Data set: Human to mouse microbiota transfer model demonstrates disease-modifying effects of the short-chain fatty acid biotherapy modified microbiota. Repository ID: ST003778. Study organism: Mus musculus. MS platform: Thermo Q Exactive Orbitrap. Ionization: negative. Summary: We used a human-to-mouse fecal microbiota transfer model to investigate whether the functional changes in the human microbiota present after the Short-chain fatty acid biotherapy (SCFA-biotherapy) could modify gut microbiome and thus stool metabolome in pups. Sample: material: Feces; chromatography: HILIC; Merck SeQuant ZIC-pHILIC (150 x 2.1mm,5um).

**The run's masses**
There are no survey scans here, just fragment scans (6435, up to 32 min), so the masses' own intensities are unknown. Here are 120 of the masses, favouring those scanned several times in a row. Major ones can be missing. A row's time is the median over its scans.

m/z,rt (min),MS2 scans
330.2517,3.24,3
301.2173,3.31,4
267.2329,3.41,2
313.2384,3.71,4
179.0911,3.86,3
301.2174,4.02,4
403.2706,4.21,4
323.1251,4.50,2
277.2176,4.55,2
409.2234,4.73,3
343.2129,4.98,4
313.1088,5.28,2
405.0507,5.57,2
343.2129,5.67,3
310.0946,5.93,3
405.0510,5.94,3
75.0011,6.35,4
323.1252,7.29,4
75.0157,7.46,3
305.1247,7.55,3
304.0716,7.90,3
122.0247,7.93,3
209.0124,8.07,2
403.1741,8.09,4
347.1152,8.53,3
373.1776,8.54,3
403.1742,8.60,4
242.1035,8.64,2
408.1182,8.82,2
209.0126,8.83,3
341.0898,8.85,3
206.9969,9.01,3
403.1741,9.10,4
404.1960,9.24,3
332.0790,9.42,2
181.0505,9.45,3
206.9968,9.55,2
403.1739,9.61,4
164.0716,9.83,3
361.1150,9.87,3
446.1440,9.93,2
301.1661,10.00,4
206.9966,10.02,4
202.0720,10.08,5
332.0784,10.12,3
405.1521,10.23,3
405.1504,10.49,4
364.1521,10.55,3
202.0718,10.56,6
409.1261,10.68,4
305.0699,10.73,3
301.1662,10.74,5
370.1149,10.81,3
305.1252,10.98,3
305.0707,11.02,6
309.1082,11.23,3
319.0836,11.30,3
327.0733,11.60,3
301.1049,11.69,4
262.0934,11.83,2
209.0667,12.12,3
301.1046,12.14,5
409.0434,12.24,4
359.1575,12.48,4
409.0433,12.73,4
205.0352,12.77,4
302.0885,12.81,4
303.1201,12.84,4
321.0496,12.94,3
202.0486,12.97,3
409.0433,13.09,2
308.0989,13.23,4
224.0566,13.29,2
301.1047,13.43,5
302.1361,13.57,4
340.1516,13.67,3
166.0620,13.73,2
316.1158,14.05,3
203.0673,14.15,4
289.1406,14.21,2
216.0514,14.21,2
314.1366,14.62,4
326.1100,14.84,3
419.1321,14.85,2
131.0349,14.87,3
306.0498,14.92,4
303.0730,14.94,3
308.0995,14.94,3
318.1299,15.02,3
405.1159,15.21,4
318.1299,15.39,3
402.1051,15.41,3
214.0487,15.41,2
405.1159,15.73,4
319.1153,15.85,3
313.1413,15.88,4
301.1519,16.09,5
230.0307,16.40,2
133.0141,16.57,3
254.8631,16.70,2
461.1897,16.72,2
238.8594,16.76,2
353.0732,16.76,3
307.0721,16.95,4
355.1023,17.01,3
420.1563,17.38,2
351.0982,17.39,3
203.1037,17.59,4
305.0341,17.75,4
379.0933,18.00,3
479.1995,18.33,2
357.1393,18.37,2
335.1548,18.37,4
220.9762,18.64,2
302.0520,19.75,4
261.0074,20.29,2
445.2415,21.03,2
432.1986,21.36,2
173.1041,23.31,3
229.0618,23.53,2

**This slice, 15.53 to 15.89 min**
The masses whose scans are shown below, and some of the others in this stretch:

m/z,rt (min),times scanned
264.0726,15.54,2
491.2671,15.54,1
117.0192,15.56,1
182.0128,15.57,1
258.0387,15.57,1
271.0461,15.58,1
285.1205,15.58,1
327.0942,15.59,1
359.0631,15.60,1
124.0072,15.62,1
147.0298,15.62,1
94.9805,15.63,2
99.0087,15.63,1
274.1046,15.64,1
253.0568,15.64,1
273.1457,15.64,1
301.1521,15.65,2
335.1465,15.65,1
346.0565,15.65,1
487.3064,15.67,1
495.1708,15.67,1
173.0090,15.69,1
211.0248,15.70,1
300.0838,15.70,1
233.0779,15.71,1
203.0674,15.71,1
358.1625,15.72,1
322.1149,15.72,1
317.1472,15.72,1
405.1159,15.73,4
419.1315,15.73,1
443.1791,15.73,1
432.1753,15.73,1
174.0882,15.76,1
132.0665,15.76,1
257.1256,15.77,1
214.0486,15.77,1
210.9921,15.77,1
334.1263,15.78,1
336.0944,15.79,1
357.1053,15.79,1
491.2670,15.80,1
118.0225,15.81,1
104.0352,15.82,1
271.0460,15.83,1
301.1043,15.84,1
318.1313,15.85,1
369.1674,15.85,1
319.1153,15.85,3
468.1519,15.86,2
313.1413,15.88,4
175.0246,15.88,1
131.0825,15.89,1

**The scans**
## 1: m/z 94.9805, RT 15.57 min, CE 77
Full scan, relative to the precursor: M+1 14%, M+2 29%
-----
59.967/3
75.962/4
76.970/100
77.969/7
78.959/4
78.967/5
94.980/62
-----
Likely inorganic or metal-containing ion. A better scan would help confirm this. Confidence 0.78.

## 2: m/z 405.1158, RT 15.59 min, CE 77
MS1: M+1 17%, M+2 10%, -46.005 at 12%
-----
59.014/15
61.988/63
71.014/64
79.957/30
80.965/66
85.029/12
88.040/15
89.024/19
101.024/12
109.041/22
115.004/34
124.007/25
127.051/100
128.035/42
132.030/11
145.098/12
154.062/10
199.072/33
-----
Tentative formulas, best first: C16H25N2O6S2-, score 0.79. Under C16H25N2O6S2-: assigned product ions: 199.072 C8H11N2O4-, 145.098 C6H13N2O2-, 132.030 C4H6NO4-, 128.035 C5H6NO3-, 127.051 C5H7N2O2-, 124.007 C2H6NO3S-, 115.004 C4H3O4-, 109.041 C5H5N2O-, 101.024 C4H5O3-, 89.024 C3H5O3-, 88.040 C3H6NO2-, 85.029 C4H5O2-, 80.965 HO3S-, 71.014 C3H3O2-, 59.014 C2H3O2-.

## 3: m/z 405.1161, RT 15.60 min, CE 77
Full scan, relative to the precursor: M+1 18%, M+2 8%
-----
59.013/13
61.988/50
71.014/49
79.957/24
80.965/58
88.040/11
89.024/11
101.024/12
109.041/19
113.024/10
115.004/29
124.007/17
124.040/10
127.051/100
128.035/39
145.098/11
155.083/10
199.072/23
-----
Tentative formulas, best first: C16H25N2O6S2-, score 0.76. Under C16H25N2O6S2-: fragment formulas: 199.072 C8H11N2O4-, 155.083 C7H11N2O2-, 145.098 C6H13N2O2-, 128.035 C5H6NO3-, 127.051 C5H7N2O2-, 124.040 C6H6NO2-, 124.007 C2H6NO3S-, 115.004 C4H3O4-, 113.024 C5H5O3-, 109.041 C5H5N2O-, 101.024 C4H5O3-, 89.024 C3H5O3-, 88.040 C3H6NO2-, 80.965 HO3S-, 71.014 C3H3O2-, 59.013 C2H3O2-.

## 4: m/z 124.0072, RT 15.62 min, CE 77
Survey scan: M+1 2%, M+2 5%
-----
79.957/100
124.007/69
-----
Taurine, NCCS(=O)(=O)O; C2H7NO3S, [M-H]-. No standard was run. Confidence 0.94. Class: Organic sulfonic acids and derivatives.
Structure candidates for C2H7NO3S [M-H]-, most likely first:
Taurine, NCCS(=O)(=O)O (94%)
not listed (6%)

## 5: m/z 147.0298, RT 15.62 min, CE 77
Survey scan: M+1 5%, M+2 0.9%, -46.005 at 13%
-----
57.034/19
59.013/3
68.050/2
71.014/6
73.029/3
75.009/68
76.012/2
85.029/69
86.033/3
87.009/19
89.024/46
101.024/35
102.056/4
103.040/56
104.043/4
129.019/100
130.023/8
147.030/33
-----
The ion is C5H7O5-. Confidence 1.00.
Fragment ions:
147.030 C5H7O5- (precursor)
129.019 C5H5O4- (loss of H2O)
103.040 C4H7O3- (loss of CO2)
101.024 C4H5O3- (loss of CH2O2)
89.024 C3H5O3- (loss of C2H2O2)
87.009 C3H3O3- (loss of C2H4O2)
85.029 C4H5O2- (loss of CH2O3)
75.009 C2H3O3- (loss of C3H4O2)
71.014 C3H3O2- (loss of C2H4O3)
57.034 C3H5O- (loss of C2H2O4)

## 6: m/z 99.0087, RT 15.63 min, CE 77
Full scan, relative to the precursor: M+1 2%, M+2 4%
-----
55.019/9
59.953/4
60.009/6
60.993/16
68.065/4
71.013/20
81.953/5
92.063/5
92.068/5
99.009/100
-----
C4H3O3-; most likely C4H4O3 as [M-H]-. No structure assigned. Confidence 0.90.
Fragment ions:
99.009 C4H3O3- (precursor)
71.013 C3H3O2- (loss of CO)
60.993 CHO3- (loss of C3H2)
55.019 C3H3O- (loss of CO2)
Structure candidates for C4H4O3 [M-H]-, most likely first:
Succinic anhydride, O=C1CCC(=O)O1 (49%)
1-(2,4-dioxabicyclo[1.1.0]butan-1-yl)ethanone, CC(=O)C12OC1O2 (7%)
not listed (44%)

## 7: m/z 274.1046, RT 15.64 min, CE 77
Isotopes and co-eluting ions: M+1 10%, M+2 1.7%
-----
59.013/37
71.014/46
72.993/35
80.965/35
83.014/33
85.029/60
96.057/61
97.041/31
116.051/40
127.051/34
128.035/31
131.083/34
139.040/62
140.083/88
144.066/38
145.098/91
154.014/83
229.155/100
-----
C10H16N3O6-; most likely C10H17N3O6 as [M-H]-. No structure assigned. Confidence 0.78.
Fragment ions:
154.014 C6H4NO4- (loss of C4H12N2O2)
145.098 C6H13N2O2- (loss of C4H3NO4)
144.066 C6H10NO3- (loss of C4H6N2O3)
140.083 C6H10N3O- (loss of C4H6O5)
139.040 C7H7O3- (loss of C3H9N3O3)
131.083 C5H11N2O2- (loss of C5H5NO4)
128.035 C5H6NO3- (loss of C5H10N2O3)
127.051 C5H7N2O2- (loss of C5H9NO4)
116.051 C8H6N-
97.041 C4H5N2O- (loss of C6H11NO5)
96.057 C4H6N3- (loss of C6H10O6)
85.029 C4H5O2- (loss of C6H11N3O4)
83.014 C4H3O2- (loss of C6H13N3O4)
72.993 C2HO3-
71.014 C3H3O2-
59.013 C2H3O2-

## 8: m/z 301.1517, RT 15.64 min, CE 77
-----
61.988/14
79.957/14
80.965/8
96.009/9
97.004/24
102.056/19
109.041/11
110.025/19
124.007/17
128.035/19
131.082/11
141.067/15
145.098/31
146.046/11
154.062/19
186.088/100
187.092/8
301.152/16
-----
Tentative formulas, best first: C12H21N4O5-, score 0.64. Under C12H21N4O5-: fragments: 186.088 C7H12N3O3-, 154.062 C6H8N3O2-, 146.046 C5H8NO4-, 145.098 C6H13N2O2-, 141.067 C6H9N2O2-, 131.082 C5H11N2O2-, 128.035 C5H6NO3-, 110.025 C5H4NO2-, 109.041 C5H5N2O-, 102.056 C4H8NO2-, 97.004 C3HN2O2-, 96.009 C4H2NO2-. The spectrum may be mixed.

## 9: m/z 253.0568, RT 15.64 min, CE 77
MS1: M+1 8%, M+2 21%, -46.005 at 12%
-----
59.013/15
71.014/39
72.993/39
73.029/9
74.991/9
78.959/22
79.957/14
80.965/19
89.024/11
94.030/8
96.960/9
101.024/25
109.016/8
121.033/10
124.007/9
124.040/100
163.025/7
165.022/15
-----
Losses from the precursor: C6H12O6 to 72.993. Low-mass fragments fit 124.040 C6H6NO2-, 101.024 C4H5O3-, 94.030 C5H4NO-, 89.024 C3H5O3-, 73.029 C3H5O2-, 72.993 C2HO3-, 71.014 C3H3O2-, 59.013 C2H3O2-.

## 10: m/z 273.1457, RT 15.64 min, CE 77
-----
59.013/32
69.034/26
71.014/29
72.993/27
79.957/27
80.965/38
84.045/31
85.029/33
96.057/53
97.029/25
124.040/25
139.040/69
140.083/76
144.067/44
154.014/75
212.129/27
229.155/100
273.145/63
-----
Losses from the precursor: CO2 to 229.155. Low-mass fragments fit 144.067 C6H10NO3-, 140.083 C6H10N3O-, 139.040 C7H7O3-, 124.040 C6H6NO2-, 97.029 C5H5O2-, 96.057 C4H6N3-, 85.029 C4H5O2-, 84.045 C4H6NO-, 72.993 C2HO3-, 71.014 C3H3O2-, 69.034 C4H5O-, 59.013 C2H3O2-. The spectrum may be mixed.

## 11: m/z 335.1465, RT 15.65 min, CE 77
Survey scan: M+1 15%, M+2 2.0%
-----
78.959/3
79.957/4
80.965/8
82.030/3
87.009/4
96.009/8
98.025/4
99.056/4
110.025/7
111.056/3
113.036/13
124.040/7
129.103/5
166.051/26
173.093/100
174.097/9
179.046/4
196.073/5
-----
Tentative formulas, best first: C13H23N2O8-, score 0.40. Losses from the precursor: C6H10O5 to 173.093. Low-mass fragments fit 173.093 C7H13N2O3-, 129.103 C6H13N2O-, 124.040 C6H6NO2-, 113.036 C4H5N2O2-, 110.025 C5H4NO2-, 96.009 C4H2NO2-.

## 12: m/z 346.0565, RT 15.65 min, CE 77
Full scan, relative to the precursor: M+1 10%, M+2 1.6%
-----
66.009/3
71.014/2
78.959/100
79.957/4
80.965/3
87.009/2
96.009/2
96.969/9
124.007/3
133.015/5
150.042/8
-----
Putatively 2'-Deoxyguanosine 5'-monophosphate (C10H14N5O7P, [M-H]-): N=c1nc(O)c2ncn(C3CC(O)C(COP(=O)(O)O)O3)c2[nH]1. (Nucleosides, nucleotides, and analogues / Purine nucleotides).
Fragment ions:
150.042 C5H4N5O- (*n1cnc2c(O)nc(=N)[nH]c21)
96.969 H2O4P- dihydrogen phosphate
78.959 O3P- metaphosphate

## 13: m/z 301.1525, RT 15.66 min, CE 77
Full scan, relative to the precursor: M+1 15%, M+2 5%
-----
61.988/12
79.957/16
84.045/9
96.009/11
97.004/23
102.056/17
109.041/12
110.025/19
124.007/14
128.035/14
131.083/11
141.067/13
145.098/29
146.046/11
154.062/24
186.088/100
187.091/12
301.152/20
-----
Low-mass fragments fit 154.062 C6H8N3O2-, 146.046 C5H8NO4-, 145.098 C6H13N2O2-, 141.067 C6H9N2O2-, 131.083 C5H11N2O2-, 128.035 C5H6NO3-, 110.025 C5H4NO2-, 109.041 C5H5N2O-, 102.056 C4H8NO2-, 96.009 C4H2NO2-, 84.045 C4H6NO-.

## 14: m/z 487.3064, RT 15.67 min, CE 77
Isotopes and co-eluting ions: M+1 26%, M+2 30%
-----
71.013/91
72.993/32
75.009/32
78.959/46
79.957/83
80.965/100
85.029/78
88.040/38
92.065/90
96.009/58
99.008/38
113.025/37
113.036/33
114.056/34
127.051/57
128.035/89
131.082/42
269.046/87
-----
Low-mass fragments fit 131.082 C5H11N2O2-, 128.035 C5H6NO3-, 127.051 C5H7N2O2-, 114.056 C5H8NO2-, 113.036 C4H5N2O2-, 113.025 C5H5O3-, 99.008 C4H3O3-, 96.009 C4H2NO2-, 88.040 C3H6NO2-, 85.029 C4H5O2-, 75.009 C2H3O3-, 72.993 C2HO3-, 71.013 C3H3O2-.

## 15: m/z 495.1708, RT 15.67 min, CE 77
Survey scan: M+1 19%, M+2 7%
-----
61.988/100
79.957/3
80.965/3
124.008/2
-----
Tentative formulas, best first: C25H27N4O5S-, score 0.41.

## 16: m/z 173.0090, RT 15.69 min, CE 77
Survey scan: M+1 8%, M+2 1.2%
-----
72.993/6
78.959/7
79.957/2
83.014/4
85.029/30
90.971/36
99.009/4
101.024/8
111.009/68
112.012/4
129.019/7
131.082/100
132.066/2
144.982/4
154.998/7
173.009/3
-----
C6H5O6-; most likely C6H6O6 as [M-H]-. No structure assigned. Some main peaks are unassigned, so the spectrum may be mixed.

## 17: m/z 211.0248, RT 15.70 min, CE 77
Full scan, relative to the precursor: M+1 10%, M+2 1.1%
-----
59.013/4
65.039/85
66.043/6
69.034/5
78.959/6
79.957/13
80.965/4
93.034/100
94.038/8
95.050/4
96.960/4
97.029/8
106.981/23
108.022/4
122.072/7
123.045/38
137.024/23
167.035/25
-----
C9H7O6-; most likely C9H8O6 as [M-H]-. No structure assigned. Confidence 0.74.
Fragment ions:
167.035 C8H7O4- (loss of CO2)
137.024 C7H5O3- (loss of C2H2O3)
123.045 C7H7O2- (loss of C2O4)
97.029 C5H5O2- (loss of C4H2O4)
93.034 C6H5O- (loss of C3H2O5)
65.039 C5H5- (loss of C4H2O6)
59.013 C2H3O2- (loss of C7H4O4)

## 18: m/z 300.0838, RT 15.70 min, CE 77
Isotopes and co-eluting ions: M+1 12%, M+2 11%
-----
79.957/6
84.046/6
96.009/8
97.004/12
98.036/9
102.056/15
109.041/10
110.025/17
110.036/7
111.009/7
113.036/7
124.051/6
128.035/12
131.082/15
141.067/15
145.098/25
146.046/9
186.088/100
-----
Tentative composition C11H14N3O7-. Confidence 0.65.
Fragment ions:
186.088 C7H12N3O3- (loss of C4H2O4)
146.046 C5H8NO4- (loss of C6H6N2O3)
141.067 C6H9N2O2- (loss of C5H5NO5)
131.082 C5H11N2O2- (loss of C6H3NO5)
128.035 C5H6NO3- (loss of C6H8N2O4)
124.051 C5H6N3O- (loss of C6H8O6)
113.036 C4H5N2O2- (loss of C7H9NO5)
111.009 C5H3O3- (loss of C6H11N3O4)
110.036 C4H4N3O- (loss of C7H10O6)
110.025 C5H4NO2- (loss of C6H10N2O5)
109.041 C5H5N2O- (loss of C6H9NO6)
102.056 C4H8NO2- (loss of C7H6N2O5)
98.036 C3H4N3O-
97.004 C3HN2O2-
96.009 C4H2NO2-
84.046 C4H6NO-

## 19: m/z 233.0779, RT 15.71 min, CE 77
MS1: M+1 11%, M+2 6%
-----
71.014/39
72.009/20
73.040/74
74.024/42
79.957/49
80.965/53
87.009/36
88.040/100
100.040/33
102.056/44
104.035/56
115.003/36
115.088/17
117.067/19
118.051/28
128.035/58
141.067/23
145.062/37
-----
C8H13N2O6-; most likely C8H14N2O6 as [M-H]-. No structure assigned. Confidence 0.72. Class: Carboxylic acids and derivatives.
Fragment ions:
145.062 C5H9N2O3- (loss of C3H4O3)
141.067 C6H9N2O2- (loss of C2H4O4)
128.035 C5H6NO3- (loss of C3H7NO3)
118.051 C4H8NO3- (loss of C4H5NO3)
117.067 C4H9N2O2- (loss of C4H4O4)
115.088 C5H11N2O- (loss of C3H2O5)
115.003 C4H3O4- (loss of C4H10N2O2)
104.035 C3H6NO3- (loss of C5H7NO3)
102.056 C4H8NO2- (loss of C4H5NO4)
100.040 C4H6NO2- (loss of C4H7NO4)
88.040 C3H6NO2- (loss of C5H7NO4)
87.009 C3H3O3- (loss of C5H10N2O3)
74.024 C2H4NO2- (loss of C6H9NO4)
73.040 C2H5N2O- (loss of C6H8O5)
72.009 C2H2NO2- (loss of C6H11NO4)
71.014 C3H3O2- (loss of C5H10N2O4)
Structure candidates for C8H14N2O6 [M-H]-, most likely first:
Ethylenediaminetriacetic acid, O=C(O)CNCCN(CC(=O)O)CC(=O)O (17%)
H-glu-ser-oh, NC(CCC(=O)O)C(=O)NC(CO)C(=O)O (5%)
not listed (78%)

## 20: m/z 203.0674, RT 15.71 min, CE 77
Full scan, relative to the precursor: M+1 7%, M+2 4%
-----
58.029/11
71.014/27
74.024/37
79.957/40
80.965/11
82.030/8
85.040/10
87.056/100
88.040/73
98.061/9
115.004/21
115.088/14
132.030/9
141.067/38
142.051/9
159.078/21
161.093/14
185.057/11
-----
C7H11N2O5-; most likely C7H12N2O5 as [M-H]-. No structure assigned. Confidence 0.99.
Fragment ions:
185.057 C7H9N2O4- (loss of H2O)
159.078 C6H11N2O3- (loss of CO2)
142.051 C6H8NO3- (loss of CH3NO2)
141.067 C6H9N2O2- (loss of CH2O3)
132.030 C4H6NO4- (loss of C3H5NO)
115.088 C5H11N2O- (loss of C2O4)
115.004 C4H3O4- (loss of C3H8N2O)
98.061 C5H8NO- (loss of C2H3NO4)
88.040 C3H6NO2- (loss of C4H5NO3)
87.056 C3H7N2O- (loss of C4H4O4)
85.040 C3H5N2O- (loss of C4H6O4)
82.030 C4H4NO- (loss of C3H7NO4)
74.024 C2H4NO2- (loss of C5H7NO3)
71.014 C3H3O2- (loss of C4H8N2O3)
58.029 C2H4NO- (loss of C5H7NO4)
Structure candidates for C7H12N2O5 [M-H]-, most likely first:
Ala-asp, CC(N)C(=O)NC(CC(=O)O)C(=O)O (19%)
2-[[2-(methylamino)acetyl]amino]butanedioic acid, CNCC(=O)NC(CC(=O)O)C(=O)O (in silico) (3%)
not listed (78%)

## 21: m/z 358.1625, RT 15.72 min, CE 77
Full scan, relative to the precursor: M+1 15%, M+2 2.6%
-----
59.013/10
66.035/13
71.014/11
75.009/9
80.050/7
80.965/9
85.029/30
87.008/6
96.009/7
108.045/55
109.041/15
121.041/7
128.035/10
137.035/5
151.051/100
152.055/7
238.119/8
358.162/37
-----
Tentative formulas, best first: C15H24N3O7-, score 0.13. Low-mass fragments fit 128.035 C5H6NO3-, 109.041 C5H5N2O-, 108.045 C6H6NO-, 96.009 C4H2NO2-, 87.008 C3H3O3-, 85.029 C4H5O2-, 80.050 C5H6N-, 75.009 C2H3O3-, 71.014 C3H3O2-, 66.035 C4H4N-, 59.013 C2H3O2-.

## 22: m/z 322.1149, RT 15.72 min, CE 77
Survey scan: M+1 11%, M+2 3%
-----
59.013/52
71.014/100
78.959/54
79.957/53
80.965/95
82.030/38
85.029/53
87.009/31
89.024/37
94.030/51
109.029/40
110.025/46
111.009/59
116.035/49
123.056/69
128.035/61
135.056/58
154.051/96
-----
Tentative formulas, best first: C13H24NO4S2-, score 0.15. Low-mass fragments fit 154.051 C7H8NO3-, 128.035 C5H6NO3-, 123.056 C6H7N2O-, 116.035 C4H6NO3-, 111.009 C5H3O3-, 110.025 C5H4NO2-, 109.029 C6H5O2-, 94.030 C5H4NO-, 89.024 C3H5O3-, 87.009 C3H3O3-, 85.029 C4H5O2-, 82.030 C4H4NO-, 71.014 C3H3O2-, 59.013 C2H3O2-.

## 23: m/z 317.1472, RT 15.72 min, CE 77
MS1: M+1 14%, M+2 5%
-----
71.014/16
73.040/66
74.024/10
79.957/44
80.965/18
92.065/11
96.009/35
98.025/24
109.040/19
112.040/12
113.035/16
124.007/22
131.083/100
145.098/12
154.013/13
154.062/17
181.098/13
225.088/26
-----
Low-mass fragments fit 154.062 C6H8N3O2-, 145.098 C6H13N2O2-, 131.083 C5H11N2O2-, 113.035 C4H5N2O2-, 112.040 C5H6NO2-, 109.040 C5H5N2O-, 98.025 C4H4NO2-, 96.009 C4H2NO2-, 74.024 C2H4NO2-, 73.040 C2H5N2O-, 71.014 C3H3O2-.

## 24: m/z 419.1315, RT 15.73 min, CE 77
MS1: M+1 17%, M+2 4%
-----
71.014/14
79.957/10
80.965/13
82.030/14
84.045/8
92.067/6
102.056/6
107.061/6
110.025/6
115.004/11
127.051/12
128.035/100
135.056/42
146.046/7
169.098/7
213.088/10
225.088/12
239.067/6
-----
Tentative formulas, best first: C17H27N2O6S2-, score 0.44; C16H23N2O11-, score 0.24; C17H19N6O7-, score 0.22. Low-mass fragments fit 169.098 C8H13N2O2-, 146.046 C5H8NO4-, 128.035 C5H6NO3-, 127.051 C5H7N2O2-, 115.004 C4H3O4-, 110.025 C5H4NO2-, 107.061 C6H7N2-, 102.056 C4H8NO2-, 84.045 C4H6NO-, 82.030 C4H4NO-, 71.014 C3H3O2-.

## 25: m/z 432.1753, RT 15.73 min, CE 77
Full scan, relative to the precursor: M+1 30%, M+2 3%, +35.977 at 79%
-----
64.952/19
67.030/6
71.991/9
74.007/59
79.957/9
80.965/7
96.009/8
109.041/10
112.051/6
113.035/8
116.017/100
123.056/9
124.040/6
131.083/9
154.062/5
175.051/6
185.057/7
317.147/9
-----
Low-mass fragments fit 154.062 C6H8N3O2-, 131.083 C5H11N2O2-, 124.040 C6H6NO2-, 123.056 C6H7N2O-, 113.035 C4H5N2O2-, 112.051 C4H6N3O-, 109.041 C5H5N2O-, 96.009 C4H2NO2-, 67.030 C3H3N2-.

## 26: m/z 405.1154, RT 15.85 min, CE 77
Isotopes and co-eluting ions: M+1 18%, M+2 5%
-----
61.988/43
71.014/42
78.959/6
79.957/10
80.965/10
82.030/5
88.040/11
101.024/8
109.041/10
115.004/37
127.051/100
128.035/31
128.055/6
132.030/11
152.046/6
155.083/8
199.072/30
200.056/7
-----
Tentative formulas, best first: C15H21N2O11-, score 0.75; C16H25N2O6S2-, score 0.13. Under C15H21N2O11-: fragment formulas: 200.056 C8H10NO5-, 199.072 C8H11N2O4-, 155.083 C7H11N2O2-, 132.030 C4H6NO4-, 128.035 C5H6NO3-, 127.051 C5H7N2O2-, 115.004 C4H3O4-, 109.041 C5H5N2O-, 101.024 C4H5O3-, 88.040 C3H6NO2-, 82.030 C4H4NO-, 71.014 C3H3O2-.

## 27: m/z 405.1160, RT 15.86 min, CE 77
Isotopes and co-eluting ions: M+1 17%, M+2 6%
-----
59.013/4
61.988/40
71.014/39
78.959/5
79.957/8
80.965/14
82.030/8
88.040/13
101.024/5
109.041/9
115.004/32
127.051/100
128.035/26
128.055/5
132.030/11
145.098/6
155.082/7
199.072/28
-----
Tentative formulas, best first: C16H25N2O6S2-, score 0.52; C16H17N6O7-, score 0.24; C15H21N2O11-, score 0.16. Under C16H25N2O6S2-: assigned ions: 199.072 C8H11N2O4-, 155.082 C7H11N2O2-, 145.098 C6H13N2O2-, 132.030 C4H6NO4-, 128.035 C5H6NO3-, 127.051 C5H7N2O2-, 115.004 C4H3O4-, 109.041 C5H5N2O-, 101.024 C4H5O3-, 88.040 C3H6NO2-, 82.030 C4H4NO-, 80.965 HO3S-, 71.014 C3H3O2-, 59.013 C2H3O2-.

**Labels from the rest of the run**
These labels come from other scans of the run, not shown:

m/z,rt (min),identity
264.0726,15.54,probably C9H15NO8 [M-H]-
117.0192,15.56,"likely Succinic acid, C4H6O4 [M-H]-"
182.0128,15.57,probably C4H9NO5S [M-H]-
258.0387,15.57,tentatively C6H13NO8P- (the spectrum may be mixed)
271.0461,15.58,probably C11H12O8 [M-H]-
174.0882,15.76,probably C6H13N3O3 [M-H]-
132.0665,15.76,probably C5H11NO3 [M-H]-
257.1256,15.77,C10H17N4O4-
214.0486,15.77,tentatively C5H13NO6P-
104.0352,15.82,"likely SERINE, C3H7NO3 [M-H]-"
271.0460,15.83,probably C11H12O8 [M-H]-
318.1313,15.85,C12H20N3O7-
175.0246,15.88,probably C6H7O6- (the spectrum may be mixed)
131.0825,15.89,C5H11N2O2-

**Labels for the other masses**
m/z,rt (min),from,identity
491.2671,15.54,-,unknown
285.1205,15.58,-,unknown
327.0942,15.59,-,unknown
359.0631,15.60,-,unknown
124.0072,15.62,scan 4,"Taurine, C2H7NO3S [M-H]-"
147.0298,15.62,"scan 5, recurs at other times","C5H7O5- (perhaps background, or a peak's tail)"
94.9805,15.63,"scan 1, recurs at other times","probably an inorganic or metal-containing ion (perhaps background, or a peak's tail)"
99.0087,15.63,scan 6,probably C4H4O3 [M-H]-
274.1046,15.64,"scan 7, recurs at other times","probably C10H17N3O6 [M-H]- (perhaps background, or a peak's tail)"
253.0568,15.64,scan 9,unknown
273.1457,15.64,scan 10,unknown
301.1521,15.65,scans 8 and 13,unknown
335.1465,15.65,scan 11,unknown
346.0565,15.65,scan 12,"putatively 2'-Deoxyguanosine 5'-monophosphate, C10H14N5O7P [M-H]-"
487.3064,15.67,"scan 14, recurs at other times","unknown (perhaps background, or a peak's tail)"
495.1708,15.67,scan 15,unknown
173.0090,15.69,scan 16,probably C6H6O6 [M-H]- (the spectrum may be mixed)
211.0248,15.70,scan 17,probably C9H8O6 [M-H]-
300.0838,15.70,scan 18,tentatively C11H14N3O7-
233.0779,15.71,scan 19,probably C8H14N2O6 [M-H]-
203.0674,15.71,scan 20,probably C7H12N2O5 [M-H]-
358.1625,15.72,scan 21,unknown
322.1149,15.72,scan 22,unknown
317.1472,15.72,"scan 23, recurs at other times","unknown (perhaps background, or a peak's tail)"
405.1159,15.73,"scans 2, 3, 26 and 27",unknown
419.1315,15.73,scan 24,unknown
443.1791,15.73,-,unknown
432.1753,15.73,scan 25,unknown
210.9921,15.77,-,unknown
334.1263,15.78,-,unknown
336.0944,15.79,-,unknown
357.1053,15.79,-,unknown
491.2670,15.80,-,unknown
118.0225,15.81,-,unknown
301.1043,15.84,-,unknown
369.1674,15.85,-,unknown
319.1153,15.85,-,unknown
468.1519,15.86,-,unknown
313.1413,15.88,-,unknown